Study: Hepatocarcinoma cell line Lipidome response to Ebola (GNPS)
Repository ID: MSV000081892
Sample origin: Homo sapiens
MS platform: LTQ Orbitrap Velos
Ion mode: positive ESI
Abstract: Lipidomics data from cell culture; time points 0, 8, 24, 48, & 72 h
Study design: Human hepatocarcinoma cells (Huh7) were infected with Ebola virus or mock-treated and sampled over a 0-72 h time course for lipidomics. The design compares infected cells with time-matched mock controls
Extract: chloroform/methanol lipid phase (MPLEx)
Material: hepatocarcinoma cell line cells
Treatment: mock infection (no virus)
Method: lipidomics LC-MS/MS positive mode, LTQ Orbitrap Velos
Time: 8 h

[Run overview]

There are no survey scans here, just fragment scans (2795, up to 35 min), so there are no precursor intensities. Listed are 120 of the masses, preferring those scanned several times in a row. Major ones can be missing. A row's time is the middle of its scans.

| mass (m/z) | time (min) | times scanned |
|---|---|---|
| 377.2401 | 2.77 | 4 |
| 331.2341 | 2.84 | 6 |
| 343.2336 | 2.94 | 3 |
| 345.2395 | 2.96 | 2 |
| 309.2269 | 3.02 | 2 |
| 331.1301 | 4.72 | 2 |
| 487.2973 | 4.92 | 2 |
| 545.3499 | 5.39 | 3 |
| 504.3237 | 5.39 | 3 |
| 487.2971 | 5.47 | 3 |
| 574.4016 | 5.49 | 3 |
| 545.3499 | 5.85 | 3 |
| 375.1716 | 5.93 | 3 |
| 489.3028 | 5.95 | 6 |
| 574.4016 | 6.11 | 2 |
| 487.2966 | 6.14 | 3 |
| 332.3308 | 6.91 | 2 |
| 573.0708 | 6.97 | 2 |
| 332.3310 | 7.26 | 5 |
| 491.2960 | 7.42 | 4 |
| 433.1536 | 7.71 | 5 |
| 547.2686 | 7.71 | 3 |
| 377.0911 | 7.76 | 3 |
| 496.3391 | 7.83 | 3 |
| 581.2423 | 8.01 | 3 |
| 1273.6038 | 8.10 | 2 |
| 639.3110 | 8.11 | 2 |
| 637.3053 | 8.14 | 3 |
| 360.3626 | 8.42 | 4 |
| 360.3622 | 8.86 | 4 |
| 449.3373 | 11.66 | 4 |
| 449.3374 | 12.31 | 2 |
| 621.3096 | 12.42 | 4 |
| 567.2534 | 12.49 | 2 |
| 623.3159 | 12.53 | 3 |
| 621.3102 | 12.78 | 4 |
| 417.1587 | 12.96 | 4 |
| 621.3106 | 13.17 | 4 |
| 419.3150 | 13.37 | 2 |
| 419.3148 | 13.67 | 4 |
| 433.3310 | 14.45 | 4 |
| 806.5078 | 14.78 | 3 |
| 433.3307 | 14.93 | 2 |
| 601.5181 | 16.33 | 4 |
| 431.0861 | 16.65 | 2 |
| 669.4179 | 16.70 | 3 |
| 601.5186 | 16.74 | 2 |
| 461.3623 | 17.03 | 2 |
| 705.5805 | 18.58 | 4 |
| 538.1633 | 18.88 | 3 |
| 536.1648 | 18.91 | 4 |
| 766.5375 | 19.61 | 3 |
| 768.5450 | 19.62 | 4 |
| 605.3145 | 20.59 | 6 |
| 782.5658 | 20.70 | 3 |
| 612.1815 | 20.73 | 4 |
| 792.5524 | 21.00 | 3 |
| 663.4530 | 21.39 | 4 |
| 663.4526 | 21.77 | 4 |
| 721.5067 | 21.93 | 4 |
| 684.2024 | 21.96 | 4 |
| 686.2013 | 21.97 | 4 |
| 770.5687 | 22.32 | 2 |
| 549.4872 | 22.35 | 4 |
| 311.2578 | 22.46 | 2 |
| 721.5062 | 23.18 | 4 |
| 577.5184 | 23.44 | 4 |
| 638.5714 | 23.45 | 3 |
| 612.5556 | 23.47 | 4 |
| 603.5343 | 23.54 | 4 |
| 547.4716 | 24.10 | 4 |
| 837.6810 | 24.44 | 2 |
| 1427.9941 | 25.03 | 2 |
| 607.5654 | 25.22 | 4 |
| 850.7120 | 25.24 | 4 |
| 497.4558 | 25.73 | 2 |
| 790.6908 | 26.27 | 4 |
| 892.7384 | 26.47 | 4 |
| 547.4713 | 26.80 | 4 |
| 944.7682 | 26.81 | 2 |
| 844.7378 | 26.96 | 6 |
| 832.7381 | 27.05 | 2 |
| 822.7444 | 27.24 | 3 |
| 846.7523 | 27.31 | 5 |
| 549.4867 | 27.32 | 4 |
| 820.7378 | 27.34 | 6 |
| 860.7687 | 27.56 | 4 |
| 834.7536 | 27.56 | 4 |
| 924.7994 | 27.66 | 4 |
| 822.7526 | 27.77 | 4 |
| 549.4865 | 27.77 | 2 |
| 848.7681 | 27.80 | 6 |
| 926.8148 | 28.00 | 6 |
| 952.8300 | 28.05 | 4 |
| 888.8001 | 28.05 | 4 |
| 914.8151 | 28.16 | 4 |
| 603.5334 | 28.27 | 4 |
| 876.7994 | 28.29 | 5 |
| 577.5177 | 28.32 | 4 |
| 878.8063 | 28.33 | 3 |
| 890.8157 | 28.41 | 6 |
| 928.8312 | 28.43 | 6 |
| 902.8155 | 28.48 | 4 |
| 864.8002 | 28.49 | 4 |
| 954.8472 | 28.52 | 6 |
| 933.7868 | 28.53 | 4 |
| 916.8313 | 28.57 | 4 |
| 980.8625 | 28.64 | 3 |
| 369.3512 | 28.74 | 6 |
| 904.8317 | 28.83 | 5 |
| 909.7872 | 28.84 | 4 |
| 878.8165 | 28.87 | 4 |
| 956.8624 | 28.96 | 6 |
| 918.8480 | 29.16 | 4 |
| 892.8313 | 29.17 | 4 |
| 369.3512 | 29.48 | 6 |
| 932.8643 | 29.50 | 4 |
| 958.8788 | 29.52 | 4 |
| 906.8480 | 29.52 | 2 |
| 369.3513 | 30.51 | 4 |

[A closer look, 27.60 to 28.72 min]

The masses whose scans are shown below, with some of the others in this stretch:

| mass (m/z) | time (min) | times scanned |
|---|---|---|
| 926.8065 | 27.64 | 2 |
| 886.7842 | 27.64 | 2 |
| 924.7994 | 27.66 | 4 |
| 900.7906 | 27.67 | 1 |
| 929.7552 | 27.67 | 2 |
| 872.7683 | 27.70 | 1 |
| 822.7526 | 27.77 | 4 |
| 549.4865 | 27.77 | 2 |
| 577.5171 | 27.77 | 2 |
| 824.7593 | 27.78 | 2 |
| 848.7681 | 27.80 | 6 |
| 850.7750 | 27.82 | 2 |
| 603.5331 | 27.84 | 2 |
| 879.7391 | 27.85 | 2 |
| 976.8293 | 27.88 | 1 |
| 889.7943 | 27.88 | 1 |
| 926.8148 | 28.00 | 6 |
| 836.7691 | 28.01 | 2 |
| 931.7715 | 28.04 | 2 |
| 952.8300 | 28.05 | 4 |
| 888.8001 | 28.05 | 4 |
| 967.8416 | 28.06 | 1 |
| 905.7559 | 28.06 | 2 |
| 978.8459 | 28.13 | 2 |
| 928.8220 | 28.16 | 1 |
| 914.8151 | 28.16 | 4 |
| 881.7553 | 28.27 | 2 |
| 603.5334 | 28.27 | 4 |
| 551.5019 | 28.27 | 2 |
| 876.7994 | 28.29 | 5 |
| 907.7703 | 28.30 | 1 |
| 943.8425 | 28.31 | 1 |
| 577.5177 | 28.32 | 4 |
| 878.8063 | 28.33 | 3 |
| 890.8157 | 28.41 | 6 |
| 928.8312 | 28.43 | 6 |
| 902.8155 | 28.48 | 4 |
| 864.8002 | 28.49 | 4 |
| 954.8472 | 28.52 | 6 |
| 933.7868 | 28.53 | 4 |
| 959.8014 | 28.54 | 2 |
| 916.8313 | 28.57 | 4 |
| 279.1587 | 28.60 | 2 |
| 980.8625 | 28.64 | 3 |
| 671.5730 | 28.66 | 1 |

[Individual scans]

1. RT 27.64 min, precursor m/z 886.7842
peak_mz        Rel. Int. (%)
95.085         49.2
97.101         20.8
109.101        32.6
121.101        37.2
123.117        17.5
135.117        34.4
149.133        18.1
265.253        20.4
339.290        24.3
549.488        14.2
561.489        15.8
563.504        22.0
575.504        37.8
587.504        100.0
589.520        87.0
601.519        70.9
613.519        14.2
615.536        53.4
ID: [M+NH4]+ of TG 53:4, C56H100O6 (rule-based lipid annotation).
Annotated peaks: 615.536 C40H71O4+; 613.519 C40H69O4+; 601.519 C39H69O4+; 589.520 C38H69O4+; 587.504 C38H67O4+; 575.504 C37H67O4+; 563.504 C36H67O4+; 561.489 C36H65O4+; 549.488 C35H65O4+; 339.290 C21H39O3+; 265.253 C18H33O+; 149.133 C11H17+; 135.117 C10H15+; 123.117 C9H15+; 121.101 C9H13+; 109.101 C8H13+; 97.101 C7H13+; 95.085 C7H11+

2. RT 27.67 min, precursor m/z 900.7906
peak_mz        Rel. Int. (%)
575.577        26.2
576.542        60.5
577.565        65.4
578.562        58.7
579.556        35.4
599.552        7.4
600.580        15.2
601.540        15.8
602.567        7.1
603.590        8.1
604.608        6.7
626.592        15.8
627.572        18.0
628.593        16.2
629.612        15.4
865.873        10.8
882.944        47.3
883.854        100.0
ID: Best ion formula, uncertain: C57H104NO6+. What was isolated is the M+2 isotope of that ion.

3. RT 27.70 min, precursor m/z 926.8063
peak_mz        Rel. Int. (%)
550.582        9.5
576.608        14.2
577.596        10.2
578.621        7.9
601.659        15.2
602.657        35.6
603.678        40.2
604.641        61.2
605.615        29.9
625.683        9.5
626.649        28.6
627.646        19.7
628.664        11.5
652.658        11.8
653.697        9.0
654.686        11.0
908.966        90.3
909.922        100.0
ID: Best ion formula, uncertain: C59H106NO6+. What was isolated is the M+2 isotope of that ion.

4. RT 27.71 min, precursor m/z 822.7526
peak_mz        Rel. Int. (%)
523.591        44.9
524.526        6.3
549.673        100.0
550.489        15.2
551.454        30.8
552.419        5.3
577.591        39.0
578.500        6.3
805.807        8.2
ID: Best ion formula, uncertain: C51H100NO6+.

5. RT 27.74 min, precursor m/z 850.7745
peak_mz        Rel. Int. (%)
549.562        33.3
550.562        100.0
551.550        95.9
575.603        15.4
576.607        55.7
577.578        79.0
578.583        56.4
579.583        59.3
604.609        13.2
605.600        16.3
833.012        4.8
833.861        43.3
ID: Best ion formula, uncertain: C53H102NO6+. What was isolated is the M+2 isotope of that ion.

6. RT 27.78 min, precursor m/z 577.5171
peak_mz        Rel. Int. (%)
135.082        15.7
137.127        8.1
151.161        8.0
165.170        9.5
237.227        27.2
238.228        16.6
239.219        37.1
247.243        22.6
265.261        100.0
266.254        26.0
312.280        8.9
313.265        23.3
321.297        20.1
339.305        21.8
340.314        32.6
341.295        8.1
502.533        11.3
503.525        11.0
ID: Composition C37H69O4+; not identified further. A better scan would help confirm this.

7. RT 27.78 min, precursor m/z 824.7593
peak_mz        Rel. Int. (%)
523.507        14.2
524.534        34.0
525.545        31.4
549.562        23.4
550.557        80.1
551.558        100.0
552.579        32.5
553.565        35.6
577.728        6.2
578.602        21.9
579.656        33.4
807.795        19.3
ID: Best ion formula, uncertain: C51H100NO6+. What was isolated is the M+2 isotope of that ion.

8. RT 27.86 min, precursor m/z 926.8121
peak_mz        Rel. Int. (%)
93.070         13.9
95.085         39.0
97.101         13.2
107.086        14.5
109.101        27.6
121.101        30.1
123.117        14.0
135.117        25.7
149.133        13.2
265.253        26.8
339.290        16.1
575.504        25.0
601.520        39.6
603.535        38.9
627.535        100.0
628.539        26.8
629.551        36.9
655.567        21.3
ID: [M+NH4]+ of TG 56:5, C59H104O6 (rule-based lipid annotation). Sum composition; the individual chains are not resolved.
Annotated peaks: 655.567 C43H75O4+; 629.551 C41H73O4+; 627.535 C41H71O4+; 603.535 C39H71O4+; 601.520 C39H69O4+; 575.504 C37H67O4+; 339.290 C21H39O3+; 265.253 C18H33O+; 149.133 C11H17+; 135.117 C10H15+; 123.117 C9H15+; 121.101 C9H13+; 109.101 C8H13+; 107.086 C8H11+; 97.101 C7H13+; 95.085 C7H11+; 93.070 C7H9+

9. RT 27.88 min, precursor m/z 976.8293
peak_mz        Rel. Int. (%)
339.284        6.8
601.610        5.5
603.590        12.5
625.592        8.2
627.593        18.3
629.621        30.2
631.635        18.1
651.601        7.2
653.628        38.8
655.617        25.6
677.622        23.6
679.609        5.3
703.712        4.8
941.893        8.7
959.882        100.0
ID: Best ion formula, uncertain: C63H110NO6+.

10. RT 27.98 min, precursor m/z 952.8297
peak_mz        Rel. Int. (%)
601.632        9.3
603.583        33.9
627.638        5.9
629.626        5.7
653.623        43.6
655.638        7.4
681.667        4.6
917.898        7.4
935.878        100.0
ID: Best ion formula, uncertain: C61H110NO6+. A better scan would help confirm this. Some main peaks are unassigned, so the spectrum may be mixed.

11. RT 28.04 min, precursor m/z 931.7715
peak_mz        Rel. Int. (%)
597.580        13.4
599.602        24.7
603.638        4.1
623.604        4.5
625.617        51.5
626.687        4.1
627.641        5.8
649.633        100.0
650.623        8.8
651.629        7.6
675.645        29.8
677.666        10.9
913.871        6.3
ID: Elutes with scan 8, and the two masses fit one molecule, C59H104O6, as [M+NH4]+ there and [M+Na]+ here. That would make the ion C59H104NaO6+.

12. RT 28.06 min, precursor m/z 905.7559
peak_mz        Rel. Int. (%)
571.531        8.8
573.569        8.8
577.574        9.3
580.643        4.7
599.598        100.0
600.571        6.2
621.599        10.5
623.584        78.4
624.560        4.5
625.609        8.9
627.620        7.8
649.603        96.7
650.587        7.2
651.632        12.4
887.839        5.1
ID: Composition C57H102NaO6+; not identified further. A better scan would help confirm this.

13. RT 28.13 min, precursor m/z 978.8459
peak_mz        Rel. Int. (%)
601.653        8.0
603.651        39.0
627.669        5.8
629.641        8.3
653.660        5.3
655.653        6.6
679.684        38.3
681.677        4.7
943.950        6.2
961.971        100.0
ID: Best ion formula, uncertain: C63H112NO6+. A better scan would help confirm this. Some main peaks are unassigned, so the spectrum may be mixed.

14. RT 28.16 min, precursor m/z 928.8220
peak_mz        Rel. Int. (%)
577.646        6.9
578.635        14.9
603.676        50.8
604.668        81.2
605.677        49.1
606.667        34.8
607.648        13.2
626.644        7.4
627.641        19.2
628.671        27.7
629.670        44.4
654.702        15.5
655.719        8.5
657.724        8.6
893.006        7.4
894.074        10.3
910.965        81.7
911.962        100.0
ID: Composition C59H108NO6+; not identified further. What was isolated is the M+2 isotope of that ion.

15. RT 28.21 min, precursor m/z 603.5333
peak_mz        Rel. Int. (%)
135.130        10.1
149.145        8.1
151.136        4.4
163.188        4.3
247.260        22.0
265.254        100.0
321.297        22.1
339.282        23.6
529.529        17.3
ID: Best ion formula, uncertain: C39H71O4+. (p = 0.80).
Annotated peaks: 265.254 C18H33O+

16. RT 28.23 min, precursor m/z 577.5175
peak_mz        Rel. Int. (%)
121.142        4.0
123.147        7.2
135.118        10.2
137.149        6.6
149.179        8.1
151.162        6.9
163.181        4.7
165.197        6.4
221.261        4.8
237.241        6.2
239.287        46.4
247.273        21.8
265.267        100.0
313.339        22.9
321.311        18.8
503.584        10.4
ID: Composition C37H69O4+; not identified further. A better scan would help confirm this.

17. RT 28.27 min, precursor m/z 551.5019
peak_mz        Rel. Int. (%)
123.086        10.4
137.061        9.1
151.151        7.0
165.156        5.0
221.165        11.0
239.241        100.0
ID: Best ion formula, uncertain: C35H67O4+. A better scan would help confirm this.

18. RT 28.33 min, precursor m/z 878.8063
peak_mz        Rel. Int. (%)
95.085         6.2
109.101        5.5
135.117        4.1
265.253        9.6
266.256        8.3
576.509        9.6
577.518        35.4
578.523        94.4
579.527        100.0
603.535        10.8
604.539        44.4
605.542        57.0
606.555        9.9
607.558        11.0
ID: Composition C55H106NO6+; not identified further. What was isolated is the M+2 isotope of that ion.

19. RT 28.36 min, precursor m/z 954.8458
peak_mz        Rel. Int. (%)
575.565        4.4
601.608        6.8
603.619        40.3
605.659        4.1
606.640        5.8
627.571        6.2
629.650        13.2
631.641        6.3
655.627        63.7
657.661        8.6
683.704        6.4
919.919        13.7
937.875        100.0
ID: Best ion formula, uncertain: C61H112NO6+.

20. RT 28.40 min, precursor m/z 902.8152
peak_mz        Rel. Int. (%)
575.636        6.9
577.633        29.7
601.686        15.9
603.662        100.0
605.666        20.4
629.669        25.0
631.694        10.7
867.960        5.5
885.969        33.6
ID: Composition C57H108NO6+; not identified further. A better scan would help confirm this.

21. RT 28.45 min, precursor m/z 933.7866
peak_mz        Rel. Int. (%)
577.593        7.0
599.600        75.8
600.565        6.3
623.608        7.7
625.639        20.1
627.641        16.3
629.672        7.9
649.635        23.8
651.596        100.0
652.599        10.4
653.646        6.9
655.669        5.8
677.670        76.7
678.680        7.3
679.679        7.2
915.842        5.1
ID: Best ion formula, uncertain: C59H106NaO6+. A better scan would help confirm this.

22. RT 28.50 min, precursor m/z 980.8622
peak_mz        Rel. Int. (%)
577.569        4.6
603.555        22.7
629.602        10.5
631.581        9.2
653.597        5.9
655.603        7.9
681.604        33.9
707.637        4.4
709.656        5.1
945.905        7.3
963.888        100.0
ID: Best ion formula, uncertain: C63H114NO6+. Some main peaks are unassigned, so the spectrum may be mixed.

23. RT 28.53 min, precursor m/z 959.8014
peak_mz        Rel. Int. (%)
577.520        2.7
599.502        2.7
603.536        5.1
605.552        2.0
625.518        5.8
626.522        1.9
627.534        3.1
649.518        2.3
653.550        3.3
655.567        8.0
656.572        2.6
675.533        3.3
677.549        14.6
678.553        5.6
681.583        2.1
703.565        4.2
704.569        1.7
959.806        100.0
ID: Best ion formula, uncertain: C61H108NaO6+.
Annotated peaks: 959.806 precursor; 703.565 C45H76NaO4+; 681.583 C45H77O4+; 675.533 C43H72NaO4+; 655.567 C43H75O4+; 605.552 C39H73O4+; 603.536 C39H71O4+; 577.520 C37H69O4+

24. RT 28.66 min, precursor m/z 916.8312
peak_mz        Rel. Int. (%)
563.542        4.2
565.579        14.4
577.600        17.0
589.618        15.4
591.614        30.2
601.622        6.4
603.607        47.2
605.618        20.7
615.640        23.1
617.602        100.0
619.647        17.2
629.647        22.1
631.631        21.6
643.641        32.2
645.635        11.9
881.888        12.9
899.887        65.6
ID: Best ion formula, uncertain: C58H110NO6+.

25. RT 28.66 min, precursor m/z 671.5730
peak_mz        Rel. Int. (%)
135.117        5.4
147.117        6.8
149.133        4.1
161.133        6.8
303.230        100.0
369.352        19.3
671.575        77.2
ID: A weak lead: CE 18:2, C45H76O2, [M+Na]+. (p = 0.58).
Annotated peaks: 671.575 precursor; 369.352 C27H45+; 303.230 C18H32NaO2+; 161.133 C12H17+; 149.133 C11H17+; 147.117 C11H15+; 135.117 C10H15+

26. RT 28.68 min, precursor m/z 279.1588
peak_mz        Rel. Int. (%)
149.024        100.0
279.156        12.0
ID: C16H23O4+; most likely C16H22O4 as [M+H]+. No structure assigned. (p = 0.89). Likely class: Benzene and substituted derivatives.
Annotated peaks: 149.024 C8H5O3+
Ranked candidates for C16H22O4 [M+H]+: Diisobutyl phthalate, CC(C)COC(=O)c1ccccc1C(=O)OCC(C)C: 0.28; Dibutyl phthalate, CCCCOC(=O)c1ccccc1C(=O)OCCCC: 0.07; Octyl hydrogen phthalate, CCCCCCCCOC(=O)c1ccccc1C(=O)O: 0.06; MEHP, CCCCC(CC)COC(=O)c1ccccc1C(=O)O: 0.05; something else: 0.54

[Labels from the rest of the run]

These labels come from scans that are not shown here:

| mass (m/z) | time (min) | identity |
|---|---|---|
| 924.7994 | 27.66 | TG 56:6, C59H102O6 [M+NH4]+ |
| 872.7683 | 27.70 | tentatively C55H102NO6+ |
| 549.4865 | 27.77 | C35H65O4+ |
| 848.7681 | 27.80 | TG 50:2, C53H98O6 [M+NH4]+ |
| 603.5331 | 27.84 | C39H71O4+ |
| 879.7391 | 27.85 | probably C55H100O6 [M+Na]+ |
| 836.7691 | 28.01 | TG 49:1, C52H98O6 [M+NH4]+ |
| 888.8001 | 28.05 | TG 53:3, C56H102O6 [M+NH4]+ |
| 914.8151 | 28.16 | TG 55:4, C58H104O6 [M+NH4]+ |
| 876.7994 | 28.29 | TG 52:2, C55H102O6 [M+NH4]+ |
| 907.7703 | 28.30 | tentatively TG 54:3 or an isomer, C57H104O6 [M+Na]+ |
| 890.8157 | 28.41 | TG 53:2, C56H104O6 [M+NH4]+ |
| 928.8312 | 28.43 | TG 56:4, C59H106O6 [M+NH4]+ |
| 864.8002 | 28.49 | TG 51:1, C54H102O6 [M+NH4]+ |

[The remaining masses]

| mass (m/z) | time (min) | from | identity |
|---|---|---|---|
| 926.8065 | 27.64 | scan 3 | perhaps an isotope peak of C59H106NO6+ |
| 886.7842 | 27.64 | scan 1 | TG 53:4, C56H100O6 [M+NH4]+ |
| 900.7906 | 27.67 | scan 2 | perhaps an isotope peak of C57H104NO6+ |
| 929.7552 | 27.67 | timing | probably [M+Na]+ of the molecule that gives 924.7994 (TG 56:6) |
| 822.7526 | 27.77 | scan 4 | tentatively C51H100NO6+ |
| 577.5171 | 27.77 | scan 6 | probably C37H69O4+ |
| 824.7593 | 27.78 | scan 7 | perhaps an isotope peak of C51H100NO6+ |
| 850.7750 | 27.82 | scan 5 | perhaps an isotope peak of C53H102NO6+ |
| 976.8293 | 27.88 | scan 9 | tentatively C63H110NO6+ |
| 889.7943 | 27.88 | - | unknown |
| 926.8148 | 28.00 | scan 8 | TG 56:5, C59H104O6 [M+NH4]+ |
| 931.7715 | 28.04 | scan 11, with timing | probably [M+Na]+ of the molecule that gives 926.8148 (TG 56:5) |
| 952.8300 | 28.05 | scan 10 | tentatively C61H110NO6+ (the spectrum may be mixed) |
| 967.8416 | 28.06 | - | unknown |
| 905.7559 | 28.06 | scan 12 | probably C57H102NaO6+ |
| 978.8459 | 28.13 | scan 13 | tentatively C63H112NO6+ (the spectrum may be mixed) |
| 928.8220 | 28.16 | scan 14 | perhaps an isotope peak of C59H108NO6+ |
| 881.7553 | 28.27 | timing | probably [M+Na]+ of the molecule that gives 876.7994 (TG 52:2) |
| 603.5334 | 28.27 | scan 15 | tentatively C39H71O4+ |
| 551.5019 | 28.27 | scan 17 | tentatively C35H67O4+ |
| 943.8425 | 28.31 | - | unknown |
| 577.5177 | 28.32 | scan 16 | probably C37H69O4+ |
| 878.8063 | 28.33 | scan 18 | perhaps an isotope peak of C55H106NO6+ |
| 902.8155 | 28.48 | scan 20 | probably C57H108NO6+ |
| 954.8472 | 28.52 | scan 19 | tentatively C61H112NO6+ |
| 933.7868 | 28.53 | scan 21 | tentatively C59H106NaO6+ |
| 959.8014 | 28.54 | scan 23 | tentatively C61H108NaO6+ |
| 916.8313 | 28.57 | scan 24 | tentatively C58H110NO6+ |
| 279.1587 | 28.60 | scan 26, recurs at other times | probably C16H22O4 [M+H]+ (perhaps background, or a peak's tail) |
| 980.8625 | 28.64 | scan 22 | tentatively C63H114NO6+ (the spectrum may be mixed) |
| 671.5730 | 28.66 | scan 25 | tentatively CE 18:2, C45H76O2 [M+Na]+ |

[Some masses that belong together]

- At 27.66 min, 2 masses probably come from one molecule, TG 56:6 (C59H102O6): 924.7994 [M+NH4]+ and 929.7552 [M+Na]+.
- At 28.00 min, 2 masses probably come from one molecule, TG 56:5 (C59H104O6): 926.8148 [M+NH4]+ and 931.7715 [M+Na]+.
- At 28.29 min, 2 masses probably come from one molecule, TG 52:2 (C55H102O6): 876.7994 [M+NH4]+ and 881.7553 [M+Na]+.